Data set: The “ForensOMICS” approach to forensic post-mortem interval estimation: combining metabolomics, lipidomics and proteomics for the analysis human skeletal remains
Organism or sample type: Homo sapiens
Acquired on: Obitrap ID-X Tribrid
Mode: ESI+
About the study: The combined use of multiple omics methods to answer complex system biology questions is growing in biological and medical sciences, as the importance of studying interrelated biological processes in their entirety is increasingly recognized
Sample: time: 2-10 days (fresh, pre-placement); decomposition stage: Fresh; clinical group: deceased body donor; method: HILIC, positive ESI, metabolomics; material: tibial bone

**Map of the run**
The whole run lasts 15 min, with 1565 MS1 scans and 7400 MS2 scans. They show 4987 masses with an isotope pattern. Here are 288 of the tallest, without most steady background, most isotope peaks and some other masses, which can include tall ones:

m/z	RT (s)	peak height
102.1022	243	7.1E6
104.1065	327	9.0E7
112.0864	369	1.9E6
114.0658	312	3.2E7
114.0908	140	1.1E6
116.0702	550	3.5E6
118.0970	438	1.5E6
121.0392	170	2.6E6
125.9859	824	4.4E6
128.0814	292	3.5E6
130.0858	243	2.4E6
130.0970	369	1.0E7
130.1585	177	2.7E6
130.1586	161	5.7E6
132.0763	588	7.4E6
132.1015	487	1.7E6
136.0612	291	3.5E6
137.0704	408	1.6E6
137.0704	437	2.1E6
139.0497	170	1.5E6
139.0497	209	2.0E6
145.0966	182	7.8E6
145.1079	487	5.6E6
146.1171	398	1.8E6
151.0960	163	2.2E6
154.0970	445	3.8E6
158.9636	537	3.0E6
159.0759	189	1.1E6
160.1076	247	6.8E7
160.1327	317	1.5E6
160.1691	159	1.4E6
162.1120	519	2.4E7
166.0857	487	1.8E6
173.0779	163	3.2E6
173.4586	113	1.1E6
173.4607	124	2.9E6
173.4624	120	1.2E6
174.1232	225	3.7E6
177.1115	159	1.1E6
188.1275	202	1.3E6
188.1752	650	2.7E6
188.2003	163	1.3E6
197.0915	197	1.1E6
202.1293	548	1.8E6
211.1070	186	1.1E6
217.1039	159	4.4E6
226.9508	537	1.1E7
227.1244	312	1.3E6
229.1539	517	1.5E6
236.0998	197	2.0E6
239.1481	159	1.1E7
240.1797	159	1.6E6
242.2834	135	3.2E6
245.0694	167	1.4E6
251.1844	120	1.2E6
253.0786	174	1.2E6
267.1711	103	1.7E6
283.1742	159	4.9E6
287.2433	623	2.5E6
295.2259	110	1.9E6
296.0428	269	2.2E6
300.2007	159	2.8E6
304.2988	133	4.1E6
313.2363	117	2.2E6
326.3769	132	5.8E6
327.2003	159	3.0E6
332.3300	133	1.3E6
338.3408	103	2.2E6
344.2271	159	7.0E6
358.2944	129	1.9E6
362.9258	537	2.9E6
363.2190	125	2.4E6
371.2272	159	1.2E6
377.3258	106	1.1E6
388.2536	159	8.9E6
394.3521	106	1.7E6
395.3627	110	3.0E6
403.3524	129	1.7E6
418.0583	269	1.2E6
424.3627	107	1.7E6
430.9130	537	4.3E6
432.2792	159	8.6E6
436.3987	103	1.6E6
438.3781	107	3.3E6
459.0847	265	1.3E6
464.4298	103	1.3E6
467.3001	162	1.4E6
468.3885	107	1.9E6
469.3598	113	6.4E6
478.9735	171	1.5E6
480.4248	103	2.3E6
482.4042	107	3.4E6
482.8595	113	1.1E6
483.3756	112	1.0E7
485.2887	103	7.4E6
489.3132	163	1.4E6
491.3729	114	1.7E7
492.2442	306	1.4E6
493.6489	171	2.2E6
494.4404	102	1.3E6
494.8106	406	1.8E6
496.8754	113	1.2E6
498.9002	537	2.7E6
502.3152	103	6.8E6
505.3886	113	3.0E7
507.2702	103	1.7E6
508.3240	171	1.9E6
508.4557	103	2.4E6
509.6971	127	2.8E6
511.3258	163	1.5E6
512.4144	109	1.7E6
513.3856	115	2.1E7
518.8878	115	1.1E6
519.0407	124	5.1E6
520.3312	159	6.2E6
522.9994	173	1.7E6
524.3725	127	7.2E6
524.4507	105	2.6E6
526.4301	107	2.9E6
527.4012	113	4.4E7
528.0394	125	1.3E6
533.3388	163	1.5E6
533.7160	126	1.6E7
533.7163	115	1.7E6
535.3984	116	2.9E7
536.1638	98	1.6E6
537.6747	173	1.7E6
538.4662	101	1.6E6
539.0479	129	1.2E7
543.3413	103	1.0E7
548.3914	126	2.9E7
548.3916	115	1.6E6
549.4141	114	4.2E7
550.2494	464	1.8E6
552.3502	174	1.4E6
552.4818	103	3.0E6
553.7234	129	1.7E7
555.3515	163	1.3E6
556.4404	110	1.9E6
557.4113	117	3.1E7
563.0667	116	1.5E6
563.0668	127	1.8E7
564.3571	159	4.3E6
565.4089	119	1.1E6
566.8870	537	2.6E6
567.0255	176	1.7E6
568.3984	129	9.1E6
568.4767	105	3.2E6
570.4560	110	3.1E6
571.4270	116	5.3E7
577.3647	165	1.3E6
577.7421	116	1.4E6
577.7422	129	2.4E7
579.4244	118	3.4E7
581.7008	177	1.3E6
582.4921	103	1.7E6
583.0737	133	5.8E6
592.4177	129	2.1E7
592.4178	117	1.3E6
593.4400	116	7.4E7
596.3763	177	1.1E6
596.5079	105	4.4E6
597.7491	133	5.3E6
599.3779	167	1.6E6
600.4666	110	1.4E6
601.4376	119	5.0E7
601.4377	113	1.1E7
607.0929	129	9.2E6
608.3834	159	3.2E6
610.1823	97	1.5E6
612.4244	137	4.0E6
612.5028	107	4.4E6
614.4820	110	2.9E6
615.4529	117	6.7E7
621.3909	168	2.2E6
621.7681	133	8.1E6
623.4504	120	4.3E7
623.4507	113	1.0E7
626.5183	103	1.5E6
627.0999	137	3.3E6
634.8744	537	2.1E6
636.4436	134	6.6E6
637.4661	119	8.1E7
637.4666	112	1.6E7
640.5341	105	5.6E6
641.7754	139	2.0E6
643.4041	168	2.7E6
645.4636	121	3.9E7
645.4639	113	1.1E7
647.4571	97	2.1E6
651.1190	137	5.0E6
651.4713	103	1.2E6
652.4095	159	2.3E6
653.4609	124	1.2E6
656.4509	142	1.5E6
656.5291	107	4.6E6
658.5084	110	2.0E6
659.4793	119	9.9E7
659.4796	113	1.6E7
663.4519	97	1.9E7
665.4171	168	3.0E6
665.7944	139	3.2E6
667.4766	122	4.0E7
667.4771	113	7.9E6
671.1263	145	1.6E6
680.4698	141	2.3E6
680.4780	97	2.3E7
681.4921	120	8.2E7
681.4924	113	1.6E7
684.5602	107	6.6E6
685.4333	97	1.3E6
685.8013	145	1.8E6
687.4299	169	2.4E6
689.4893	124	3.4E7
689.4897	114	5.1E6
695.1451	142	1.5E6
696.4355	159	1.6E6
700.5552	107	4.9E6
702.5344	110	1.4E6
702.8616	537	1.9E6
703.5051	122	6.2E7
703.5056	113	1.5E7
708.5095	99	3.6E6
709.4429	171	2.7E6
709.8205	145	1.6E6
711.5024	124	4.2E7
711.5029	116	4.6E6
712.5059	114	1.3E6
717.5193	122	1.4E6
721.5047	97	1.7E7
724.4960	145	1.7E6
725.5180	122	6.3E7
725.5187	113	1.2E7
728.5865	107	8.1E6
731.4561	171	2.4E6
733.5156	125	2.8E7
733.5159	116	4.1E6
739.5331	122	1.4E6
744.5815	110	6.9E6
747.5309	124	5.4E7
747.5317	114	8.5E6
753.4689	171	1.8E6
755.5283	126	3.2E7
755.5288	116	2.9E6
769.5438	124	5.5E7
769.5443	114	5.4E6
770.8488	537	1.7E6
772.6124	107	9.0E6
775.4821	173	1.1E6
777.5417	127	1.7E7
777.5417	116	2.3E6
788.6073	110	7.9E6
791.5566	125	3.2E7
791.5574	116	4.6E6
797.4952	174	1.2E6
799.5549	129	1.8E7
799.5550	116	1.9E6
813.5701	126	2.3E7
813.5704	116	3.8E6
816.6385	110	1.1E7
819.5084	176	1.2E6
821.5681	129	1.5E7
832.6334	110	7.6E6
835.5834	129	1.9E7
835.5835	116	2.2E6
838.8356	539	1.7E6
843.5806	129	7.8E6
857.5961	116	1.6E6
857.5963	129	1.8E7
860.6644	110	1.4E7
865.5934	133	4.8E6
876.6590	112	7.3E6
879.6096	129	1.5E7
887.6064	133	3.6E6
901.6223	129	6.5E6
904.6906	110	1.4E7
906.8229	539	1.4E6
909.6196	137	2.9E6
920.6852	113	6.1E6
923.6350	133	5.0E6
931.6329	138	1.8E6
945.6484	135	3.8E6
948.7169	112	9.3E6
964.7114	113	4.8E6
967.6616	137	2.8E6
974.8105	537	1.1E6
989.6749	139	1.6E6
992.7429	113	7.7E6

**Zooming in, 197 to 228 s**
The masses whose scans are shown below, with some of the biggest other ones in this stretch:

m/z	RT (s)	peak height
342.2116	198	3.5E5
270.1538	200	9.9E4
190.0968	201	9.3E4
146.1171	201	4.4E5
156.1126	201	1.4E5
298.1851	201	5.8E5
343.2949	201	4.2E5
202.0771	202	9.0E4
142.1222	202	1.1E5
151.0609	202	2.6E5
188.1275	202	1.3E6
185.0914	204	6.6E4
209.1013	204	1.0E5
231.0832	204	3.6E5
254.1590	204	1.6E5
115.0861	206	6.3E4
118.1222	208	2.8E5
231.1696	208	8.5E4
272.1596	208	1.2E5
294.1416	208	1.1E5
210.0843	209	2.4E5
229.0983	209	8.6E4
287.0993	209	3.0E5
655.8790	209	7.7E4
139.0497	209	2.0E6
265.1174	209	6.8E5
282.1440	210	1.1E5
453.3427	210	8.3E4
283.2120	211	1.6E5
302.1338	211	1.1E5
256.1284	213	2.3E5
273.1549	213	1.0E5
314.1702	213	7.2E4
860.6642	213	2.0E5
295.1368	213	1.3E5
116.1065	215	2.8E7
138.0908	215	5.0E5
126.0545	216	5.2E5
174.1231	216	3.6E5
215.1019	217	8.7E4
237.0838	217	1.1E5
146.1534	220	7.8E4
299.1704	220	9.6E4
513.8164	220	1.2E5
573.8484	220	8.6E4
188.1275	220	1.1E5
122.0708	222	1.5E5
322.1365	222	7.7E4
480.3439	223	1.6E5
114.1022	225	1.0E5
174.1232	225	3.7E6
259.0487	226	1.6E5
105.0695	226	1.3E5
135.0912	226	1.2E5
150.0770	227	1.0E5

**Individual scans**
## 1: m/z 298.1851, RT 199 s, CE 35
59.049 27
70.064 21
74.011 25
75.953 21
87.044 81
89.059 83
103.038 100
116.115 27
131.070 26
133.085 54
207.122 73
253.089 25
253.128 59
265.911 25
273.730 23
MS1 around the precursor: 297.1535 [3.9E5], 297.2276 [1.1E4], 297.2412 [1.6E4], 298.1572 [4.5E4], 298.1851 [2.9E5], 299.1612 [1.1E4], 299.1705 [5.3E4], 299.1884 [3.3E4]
Best ion formula, uncertain: C12H28NO7+. Confidence 0.82.
Assigned peaks:
  253.128 = C10H21O7+ (loss of C2H7N)
  207.122 = C9H19O5+ (loss of C3H9NO2)
  133.085 = C6H13O3+
  131.070 = C6H11O3+
  103.038 = C4H7O3+
  89.059 = C4H9O2+
  87.044 = C4H7O2+
  70.064 = C4H8N+
  59.049 = C3H7O+

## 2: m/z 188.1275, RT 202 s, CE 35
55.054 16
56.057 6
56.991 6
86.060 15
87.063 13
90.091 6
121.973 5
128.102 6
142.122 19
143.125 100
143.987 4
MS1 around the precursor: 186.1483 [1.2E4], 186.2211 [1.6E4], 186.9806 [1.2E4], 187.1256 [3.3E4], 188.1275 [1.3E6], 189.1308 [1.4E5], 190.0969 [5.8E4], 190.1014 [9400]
Best ion formula, uncertain: C9H18NO3+. Some main peaks are unassigned, so the spectrum may be mixed.

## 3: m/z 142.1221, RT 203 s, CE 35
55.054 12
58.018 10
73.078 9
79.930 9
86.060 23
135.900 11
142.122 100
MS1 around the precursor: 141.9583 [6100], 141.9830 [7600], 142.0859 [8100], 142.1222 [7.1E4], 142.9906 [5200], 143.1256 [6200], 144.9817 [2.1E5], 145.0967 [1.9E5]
Elutes with scan 2, whose fragments include this mass, so it may be a piece formed before the scan. Going by this scan only: Ion formula C8H16NO+; adduct and structure open.

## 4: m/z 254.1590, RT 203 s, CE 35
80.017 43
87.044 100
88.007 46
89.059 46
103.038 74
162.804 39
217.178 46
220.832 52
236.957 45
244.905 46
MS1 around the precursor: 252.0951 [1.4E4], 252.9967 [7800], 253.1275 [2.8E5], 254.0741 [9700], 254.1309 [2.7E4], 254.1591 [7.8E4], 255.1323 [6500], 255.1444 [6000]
Best ion formula, uncertain: C10H24NO6+. Some main peaks are unassigned, so the spectrum may be mixed.

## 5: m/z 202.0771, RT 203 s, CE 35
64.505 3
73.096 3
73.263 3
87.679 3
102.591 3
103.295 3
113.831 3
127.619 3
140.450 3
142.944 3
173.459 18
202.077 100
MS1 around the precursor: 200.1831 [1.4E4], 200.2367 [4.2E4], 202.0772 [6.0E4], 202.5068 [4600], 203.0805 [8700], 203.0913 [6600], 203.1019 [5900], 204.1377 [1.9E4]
Likely inorganic or metal-containing ion. A better scan would help confirm this. Confidence 0.78.

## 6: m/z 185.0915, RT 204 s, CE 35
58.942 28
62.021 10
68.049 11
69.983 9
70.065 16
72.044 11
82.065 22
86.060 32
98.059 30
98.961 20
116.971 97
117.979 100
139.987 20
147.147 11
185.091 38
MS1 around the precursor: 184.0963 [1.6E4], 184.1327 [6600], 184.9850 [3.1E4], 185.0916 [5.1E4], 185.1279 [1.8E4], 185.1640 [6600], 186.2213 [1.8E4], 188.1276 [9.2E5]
Best ion formula, uncertain: C8H13N2O3+. Some main peaks are unassigned, so the spectrum may be mixed. The spectrum may be mixed.

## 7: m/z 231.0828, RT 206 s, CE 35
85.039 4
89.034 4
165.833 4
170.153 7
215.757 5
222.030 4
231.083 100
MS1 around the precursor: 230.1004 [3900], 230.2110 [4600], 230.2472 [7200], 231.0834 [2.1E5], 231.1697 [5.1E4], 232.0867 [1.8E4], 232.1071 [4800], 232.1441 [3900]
Ion formula C8H16NaO6+; adduct and structure open. This ion alone may not settle the call.

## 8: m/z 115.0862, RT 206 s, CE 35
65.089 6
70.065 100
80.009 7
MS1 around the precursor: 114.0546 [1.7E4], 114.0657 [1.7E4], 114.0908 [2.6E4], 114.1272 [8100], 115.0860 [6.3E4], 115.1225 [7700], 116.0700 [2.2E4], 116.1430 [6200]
Likely formula C5H10N2O ([M+H]+, ion C5H11N2O+). Confidence 0.73. Likely class: Carboxylic acids and derivatives. A better scan would help confirm this.
Assigned peaks:
  70.065 = C4H8N+ (loss of CH3NO)
Ranked candidates for C5H10N2O [M+H]+:
  prolinamide, NC(=O)C1CCCN1 0.26
  3-aminopiperidin-2-one, NC1CCCNC1=O 0.04
  none of these 0.70

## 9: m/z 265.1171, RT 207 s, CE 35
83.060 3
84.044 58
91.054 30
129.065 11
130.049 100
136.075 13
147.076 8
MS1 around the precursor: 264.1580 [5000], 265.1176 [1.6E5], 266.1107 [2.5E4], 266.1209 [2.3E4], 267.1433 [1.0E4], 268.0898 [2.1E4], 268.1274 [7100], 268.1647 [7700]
[M+H]+, C13H16N2O4, C(=O)(O)C(CCC(=N)O)N=C(O)Cc1ccccc1, Phenylacetylglutamine [level 2] Regioisomers cannot be ruled out by MS2. Belongs to Carboxylic acids and derivatives.
Assigned peaks:
  147.076 = C5H11N2O3+
  136.075 = C8H10NO+ (*N=C(O)Cc1ccccc1)
  130.049 = C5H8NO3+ (*C(CCC(=N)O)C(=O)O)
  129.065 = C5H9N2O2+
  91.054 = C7H7+ benzyl/tropylium
  84.044 = C4H6NO+
  83.060 = C4H7N2+

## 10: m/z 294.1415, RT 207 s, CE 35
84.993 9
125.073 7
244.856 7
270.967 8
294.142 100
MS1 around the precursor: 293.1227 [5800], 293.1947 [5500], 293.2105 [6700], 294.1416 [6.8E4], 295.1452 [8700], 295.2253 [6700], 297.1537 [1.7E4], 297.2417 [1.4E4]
Ion formula C12H21N3NaO4+; adduct and structure open. This ion alone may not settle the call.

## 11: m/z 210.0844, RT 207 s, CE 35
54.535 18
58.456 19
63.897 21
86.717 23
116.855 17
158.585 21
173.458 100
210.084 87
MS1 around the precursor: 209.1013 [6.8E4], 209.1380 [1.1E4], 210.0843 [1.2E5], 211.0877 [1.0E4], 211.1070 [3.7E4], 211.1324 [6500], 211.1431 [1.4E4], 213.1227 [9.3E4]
Best ion formula, uncertain: C7H13N3NaO3+. This ion alone may not settle the call. Some main peaks are unassigned, so the spectrum may be mixed.

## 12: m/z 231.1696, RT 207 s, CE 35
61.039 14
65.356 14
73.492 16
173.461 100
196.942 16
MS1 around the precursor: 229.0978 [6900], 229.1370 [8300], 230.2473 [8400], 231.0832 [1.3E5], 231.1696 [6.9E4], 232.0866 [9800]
Ion formula C11H23N2O3+; adduct and structure open. A better scan would help confirm this. The spectrum may be mixed.

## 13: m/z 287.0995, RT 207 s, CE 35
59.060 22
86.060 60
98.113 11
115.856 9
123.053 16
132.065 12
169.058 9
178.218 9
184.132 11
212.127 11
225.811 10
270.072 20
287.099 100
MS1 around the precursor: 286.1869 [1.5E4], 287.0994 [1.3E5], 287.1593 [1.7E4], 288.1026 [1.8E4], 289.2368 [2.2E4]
Elutes with scan 9, and together they fit one molecule, C13H16N2O4, as [M+H]+ there and [M+Na]+ here. Tentatively Phenylacetylglutamine, NC(=O)CCC(NC(=O)Cc1ccccc1)C(=O)O (C13H16N2O4, [M+Na]+). Confidence 0.62.
Assigned peaks:
  287.099 = C13H16N2NaO4+ (precursor)
  270.072 = C13H13NNaO4+ (loss of NH3)
  169.058 = C5H10N2NaO3+
  132.065 = C5H10NO3+
  123.053 = C4H8N2NaO+
  86.060 = C4H8NO+
  59.060 = C2H7N2+
Ranked candidates for C13H16N2O4 [M+Na]+:
  Phenylacetylglutamine, NC(=O)CCC(NC(=O)Cc1ccccc1)C(=O)O 0.62
  none of these 0.38

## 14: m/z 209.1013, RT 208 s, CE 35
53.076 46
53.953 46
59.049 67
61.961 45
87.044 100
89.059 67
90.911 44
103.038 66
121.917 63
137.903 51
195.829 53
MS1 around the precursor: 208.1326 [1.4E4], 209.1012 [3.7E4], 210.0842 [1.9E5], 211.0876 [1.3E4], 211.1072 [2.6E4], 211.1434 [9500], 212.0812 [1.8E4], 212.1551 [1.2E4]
Best ion formula, uncertain: C8H17O6+. Some main peaks are unassigned, so the spectrum may be mixed.

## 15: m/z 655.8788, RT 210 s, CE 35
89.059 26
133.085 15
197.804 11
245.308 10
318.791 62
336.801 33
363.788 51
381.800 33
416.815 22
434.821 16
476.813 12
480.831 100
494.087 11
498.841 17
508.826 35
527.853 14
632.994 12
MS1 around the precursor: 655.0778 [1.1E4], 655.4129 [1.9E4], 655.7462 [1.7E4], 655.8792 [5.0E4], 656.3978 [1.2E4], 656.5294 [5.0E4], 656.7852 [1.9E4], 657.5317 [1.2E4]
Likely inorganic or metal-containing ion. Confidence 0.80.

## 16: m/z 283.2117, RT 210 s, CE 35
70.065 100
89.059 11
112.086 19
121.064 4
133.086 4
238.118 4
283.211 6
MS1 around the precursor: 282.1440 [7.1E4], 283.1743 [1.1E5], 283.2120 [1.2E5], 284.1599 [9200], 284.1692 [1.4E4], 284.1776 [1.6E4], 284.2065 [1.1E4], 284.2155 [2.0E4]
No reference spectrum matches. Formula candidates: C14H27N4O2+, score 0.83. Assuming C14H27N4O2+: fragment formulas: 112.086 C5H10N3+, 70.065 C4H8N+. The spectrum may be mixed.

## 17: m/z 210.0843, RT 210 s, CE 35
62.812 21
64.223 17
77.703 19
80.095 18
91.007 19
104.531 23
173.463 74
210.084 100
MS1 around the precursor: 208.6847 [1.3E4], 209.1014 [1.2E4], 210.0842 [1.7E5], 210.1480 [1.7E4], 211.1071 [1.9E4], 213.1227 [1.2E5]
Best ion formula, uncertain: C7H13N3NaO3+. This ion alone may not settle the call. Some main peaks are unassigned, so the spectrum may be mixed.

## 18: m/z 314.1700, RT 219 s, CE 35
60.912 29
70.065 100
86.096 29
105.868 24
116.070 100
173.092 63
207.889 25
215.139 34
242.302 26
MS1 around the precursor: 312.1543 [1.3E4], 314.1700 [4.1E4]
Likely formula C14H23N3O5 ([M+H]+, ion C14H24N3O5+). Confidence 0.93. Likely class: Polypeptides.
Assigned peaks:
  215.139 = C10H19N2O3+ (loss of C4H5NO2)
  173.092 = C7H13N2O3+
  116.070 = C5H10NO2+
  86.096 = C5H12N+
  70.065 = C4H8N+
Ranked candidates for C14H23N3O5 [M+H]+:
  CC(C)CC(NC=O)C(=O)NCC(=O)N1CCCC1C(=O)O (in silico) 0.09
  CCC(C)C(NC=O)C(=O)NCC(=O)N1CCCC1C(=O)O (in silico) 0.05
  none of these 0.86

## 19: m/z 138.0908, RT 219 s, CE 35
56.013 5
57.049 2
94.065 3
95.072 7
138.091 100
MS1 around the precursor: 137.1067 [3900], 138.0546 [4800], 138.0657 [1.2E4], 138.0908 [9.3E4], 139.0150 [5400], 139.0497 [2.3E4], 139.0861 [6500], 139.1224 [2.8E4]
Ion formula C8H12NO+; adduct and structure open. Confidence 0.94.
Assigned peaks:
  138.091 = C8H12NO+ (precursor)
  94.065 = C6H8N+ (loss of C2H4O)
  56.013 = C2H2NO+ (loss of C6H10)
Ranked candidates for C8H11NO [M+H]+:
  1,2,3,4,5,6-hexahydro-7H-cyclopenta[b]pyridin-7-one, O=C1CCC2=C1NCCC2 0.14
  none of these 0.86

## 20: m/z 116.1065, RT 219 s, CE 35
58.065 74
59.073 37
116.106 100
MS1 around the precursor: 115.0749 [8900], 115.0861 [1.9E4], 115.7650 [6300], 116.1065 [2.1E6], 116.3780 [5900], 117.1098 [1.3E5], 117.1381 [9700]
Ion formula C6H14NO+; adduct and structure open. Confidence 1.00.
Assigned peaks:
  116.106 = C6H14NO+ (precursor)
  58.065 = C3H8N+ (loss of C3H6O)

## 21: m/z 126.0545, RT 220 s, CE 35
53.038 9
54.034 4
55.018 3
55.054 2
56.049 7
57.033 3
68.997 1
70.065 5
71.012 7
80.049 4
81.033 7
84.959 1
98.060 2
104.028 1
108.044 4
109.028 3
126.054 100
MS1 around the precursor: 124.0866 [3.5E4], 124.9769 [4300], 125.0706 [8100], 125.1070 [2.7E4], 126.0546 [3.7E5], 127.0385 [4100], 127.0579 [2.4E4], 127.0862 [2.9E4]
Ion formula C6H8NO2+; adduct and structure open. Possibly formed in the source. Confidence 1.00.
Assigned peaks:
  126.054 = C6H8NO2+ (precursor)
  109.028 = C6H5O2+ (loss of NH3)
  108.044 = C6H6NO+ (loss of H2O)
  98.060 = C5H8NO+ (loss of CO)
  81.033 = C5H5O+ (loss of CH3NO)
  80.049 = C5H6N+ (loss of CH2O2)
  71.012 = C3H3O2+ (loss of C3H5N)
  70.065 = C4H8N+ (loss of C2O2)
  68.997 = C3HO2+ (loss of C3H7N)
  57.033 = C3H5O+ (loss of C3H3NO)
  56.049 = C3H6N+ (loss of C3H2O2)
  55.054 = C4H7+ (loss of C2HNO2)
  55.018 = C3H3O+ (loss of C3H5NO)
  54.034 = C3H4N+ (loss of C3H4O2)
  53.038 = C4H5+ (loss of C2H3NO2)

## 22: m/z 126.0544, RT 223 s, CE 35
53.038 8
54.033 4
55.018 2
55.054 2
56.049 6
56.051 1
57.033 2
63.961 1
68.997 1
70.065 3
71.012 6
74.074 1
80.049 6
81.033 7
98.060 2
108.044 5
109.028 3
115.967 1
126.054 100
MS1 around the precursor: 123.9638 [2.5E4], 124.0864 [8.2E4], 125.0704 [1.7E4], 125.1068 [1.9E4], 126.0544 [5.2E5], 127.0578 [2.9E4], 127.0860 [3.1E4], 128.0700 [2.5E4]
Ion formula C6H8NO2+; adduct and structure open. Confidence 1.00.
Assigned peaks:
  126.054 = C6H8NO2+ (precursor)
  109.028 = C6H5O2+ (loss of NH3)
  108.044 = C6H6NO+ (loss of H2O)
  98.060 = C5H8NO+ (loss of CO)
  81.033 = C5H5O+ (loss of CH3NO)
  80.049 = C5H6N+ (loss of CH2O2)
  71.012 = C3H3O2+ (loss of C3H5N)
  70.065 = C4H8N+ (loss of C2O2)
  68.997 = C3HO2+ (loss of C3H7N)
  57.033 = C3H5O+ (loss of C3H3NO)
  56.049 = C3H6N+ (loss of C3H2O2)
  55.054 = C4H7+ (loss of C2HNO2)
  55.018 = C3H3O+ (loss of C3H5NO)
  54.033 = C3H4N+ (loss of C3H4O2)
  53.038 = C4H5+ (loss of C2H3NO2)

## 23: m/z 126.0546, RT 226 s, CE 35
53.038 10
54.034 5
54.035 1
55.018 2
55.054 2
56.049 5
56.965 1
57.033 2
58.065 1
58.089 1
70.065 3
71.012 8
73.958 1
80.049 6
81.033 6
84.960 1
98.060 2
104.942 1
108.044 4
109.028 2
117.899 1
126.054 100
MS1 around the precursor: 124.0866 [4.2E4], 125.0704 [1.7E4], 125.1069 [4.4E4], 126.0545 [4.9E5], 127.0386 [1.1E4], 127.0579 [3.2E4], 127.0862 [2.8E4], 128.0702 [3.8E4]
Ion formula C6H8NO2+; adduct and structure open. Confidence 1.00.
Assigned peaks:
  126.054 = C6H8NO2+ (precursor)
  109.028 = C6H5O2+ (loss of NH3)
  108.044 = C6H6NO+ (loss of H2O)
  98.060 = C5H8NO+ (loss of CO)
  81.033 = C5H5O+ (loss of CH3NO)
  80.049 = C5H6N+ (loss of CH2O2)
  71.012 = C3H3O2+ (loss of C3H5N)
  70.065 = C4H8N+ (loss of C2O2)
  57.033 = C3H5O+ (loss of C3H3NO)
  56.049 = C3H6N+ (loss of C3H2O2)
  55.054 = C4H7+ (loss of C2HNO2)
  55.018 = C3H3O+ (loss of C3H5NO)
  54.034 = C3H4N+ (loss of C3H4O2)
  53.038 = C4H5+ (loss of C2H3NO2)

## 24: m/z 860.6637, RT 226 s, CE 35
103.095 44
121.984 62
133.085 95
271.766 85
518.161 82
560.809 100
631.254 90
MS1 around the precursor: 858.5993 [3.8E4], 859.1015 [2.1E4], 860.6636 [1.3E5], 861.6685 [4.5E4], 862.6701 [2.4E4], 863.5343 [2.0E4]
Best ion formula, uncertain: C44H94NO14+. A better scan would help confirm this. Some main peaks are unassigned, so the spectrum may be mixed.

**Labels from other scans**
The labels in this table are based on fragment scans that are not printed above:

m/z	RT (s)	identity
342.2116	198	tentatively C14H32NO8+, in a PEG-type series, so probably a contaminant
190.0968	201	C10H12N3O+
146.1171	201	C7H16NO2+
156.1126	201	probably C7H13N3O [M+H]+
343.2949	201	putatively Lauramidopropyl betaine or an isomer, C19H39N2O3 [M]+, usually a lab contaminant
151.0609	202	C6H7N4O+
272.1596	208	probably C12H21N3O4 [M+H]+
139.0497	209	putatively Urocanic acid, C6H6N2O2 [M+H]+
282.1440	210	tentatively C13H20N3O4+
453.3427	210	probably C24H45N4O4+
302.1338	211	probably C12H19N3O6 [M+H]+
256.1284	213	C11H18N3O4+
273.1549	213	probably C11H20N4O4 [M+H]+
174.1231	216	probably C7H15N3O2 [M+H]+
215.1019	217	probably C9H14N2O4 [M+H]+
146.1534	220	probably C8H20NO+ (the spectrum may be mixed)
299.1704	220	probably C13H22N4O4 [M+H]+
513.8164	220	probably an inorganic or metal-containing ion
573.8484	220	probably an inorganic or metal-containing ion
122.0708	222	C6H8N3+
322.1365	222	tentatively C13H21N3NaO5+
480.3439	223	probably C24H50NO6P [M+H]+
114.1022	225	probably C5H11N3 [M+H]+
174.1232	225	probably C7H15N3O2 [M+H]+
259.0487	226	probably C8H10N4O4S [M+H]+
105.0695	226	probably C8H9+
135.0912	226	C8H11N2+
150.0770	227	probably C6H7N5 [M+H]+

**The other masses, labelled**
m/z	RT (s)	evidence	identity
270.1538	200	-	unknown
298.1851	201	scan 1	tentatively C12H28NO7+, in a PEG-type series, so probably a contaminant
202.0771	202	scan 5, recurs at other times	probably an inorganic or metal-containing ion (perhaps background, or a peak's tail)
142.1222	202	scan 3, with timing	C8H16NO+, probably an in-source fragment of the molecule that gives 188.1275 (tentatively C9H18NO3+)
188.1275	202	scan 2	tentatively C9H18NO3+ (the spectrum may be mixed)
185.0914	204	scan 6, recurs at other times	tentatively C8H13N2O3+ (the spectrum may be mixed) (perhaps background, or a peak's tail)
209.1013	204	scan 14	tentatively C8H17O6+ (the spectrum may be mixed)
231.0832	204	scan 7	probably C8H16NaO6+
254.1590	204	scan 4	tentatively C10H24NO6+ (the spectrum may be mixed), in a PEG-type series, so probably a contaminant
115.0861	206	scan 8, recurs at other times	probably C5H10N2O [M+H]+ (perhaps background, or a peak's tail)
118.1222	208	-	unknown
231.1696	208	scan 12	probably C11H23N2O3+ (the spectrum may be mixed)
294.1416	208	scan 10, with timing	probably [M+Na]+ of the molecule that gives 272.1596 (C12H21N3O4)
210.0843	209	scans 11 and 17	tentatively C7H13N3NaO3+ (the spectrum may be mixed)
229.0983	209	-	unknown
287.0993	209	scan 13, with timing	probably [M+Na]+ of the molecule that gives 265.1174 (putatively Phenylacetylglutamine)
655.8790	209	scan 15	probably an inorganic or metal-containing ion
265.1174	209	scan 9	putatively Phenylacetylglutamine, C13H16N2O4 [M+H]+
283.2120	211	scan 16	unknown
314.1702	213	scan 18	probably C14H23N3O5 [M+H]+
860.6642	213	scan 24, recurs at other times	tentatively C44H94NO14+ (the spectrum may be mixed) (perhaps background, or a peak's tail)
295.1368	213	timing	probably [M+Na]+ of the molecule that gives 273.1549 (C11H20N4O4)
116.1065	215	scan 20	C6H14NO+
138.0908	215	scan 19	C8H12NO+
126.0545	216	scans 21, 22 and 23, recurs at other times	C6H8NO2+ (perhaps background, or a peak's tail)
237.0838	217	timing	probably [M+Na]+ of the molecule that gives 215.1019 (C9H14N2O4)
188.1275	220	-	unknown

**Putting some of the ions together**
- At 208 s, 2 masses probably come from one molecule, C12H21N3O4: 272.1596 [M+H]+ and 294.1416 [M+Na]+.
- At 209 s, 2 masses probably come from one molecule, putatively Phenylacetylglutamine (C13H16N2O4): 265.1174 [M+H]+ and 287.0993 [M+Na]+.
- At 213 s, 2 masses probably come from one molecule, C11H20N4O4: 273.1549 [M+H]+ and 295.1368 [M+Na]+.
- At 217 s, 2 masses probably come from one molecule, C9H14N2O4: 215.1019 [M+H]+ and 237.0838 [M+Na]+.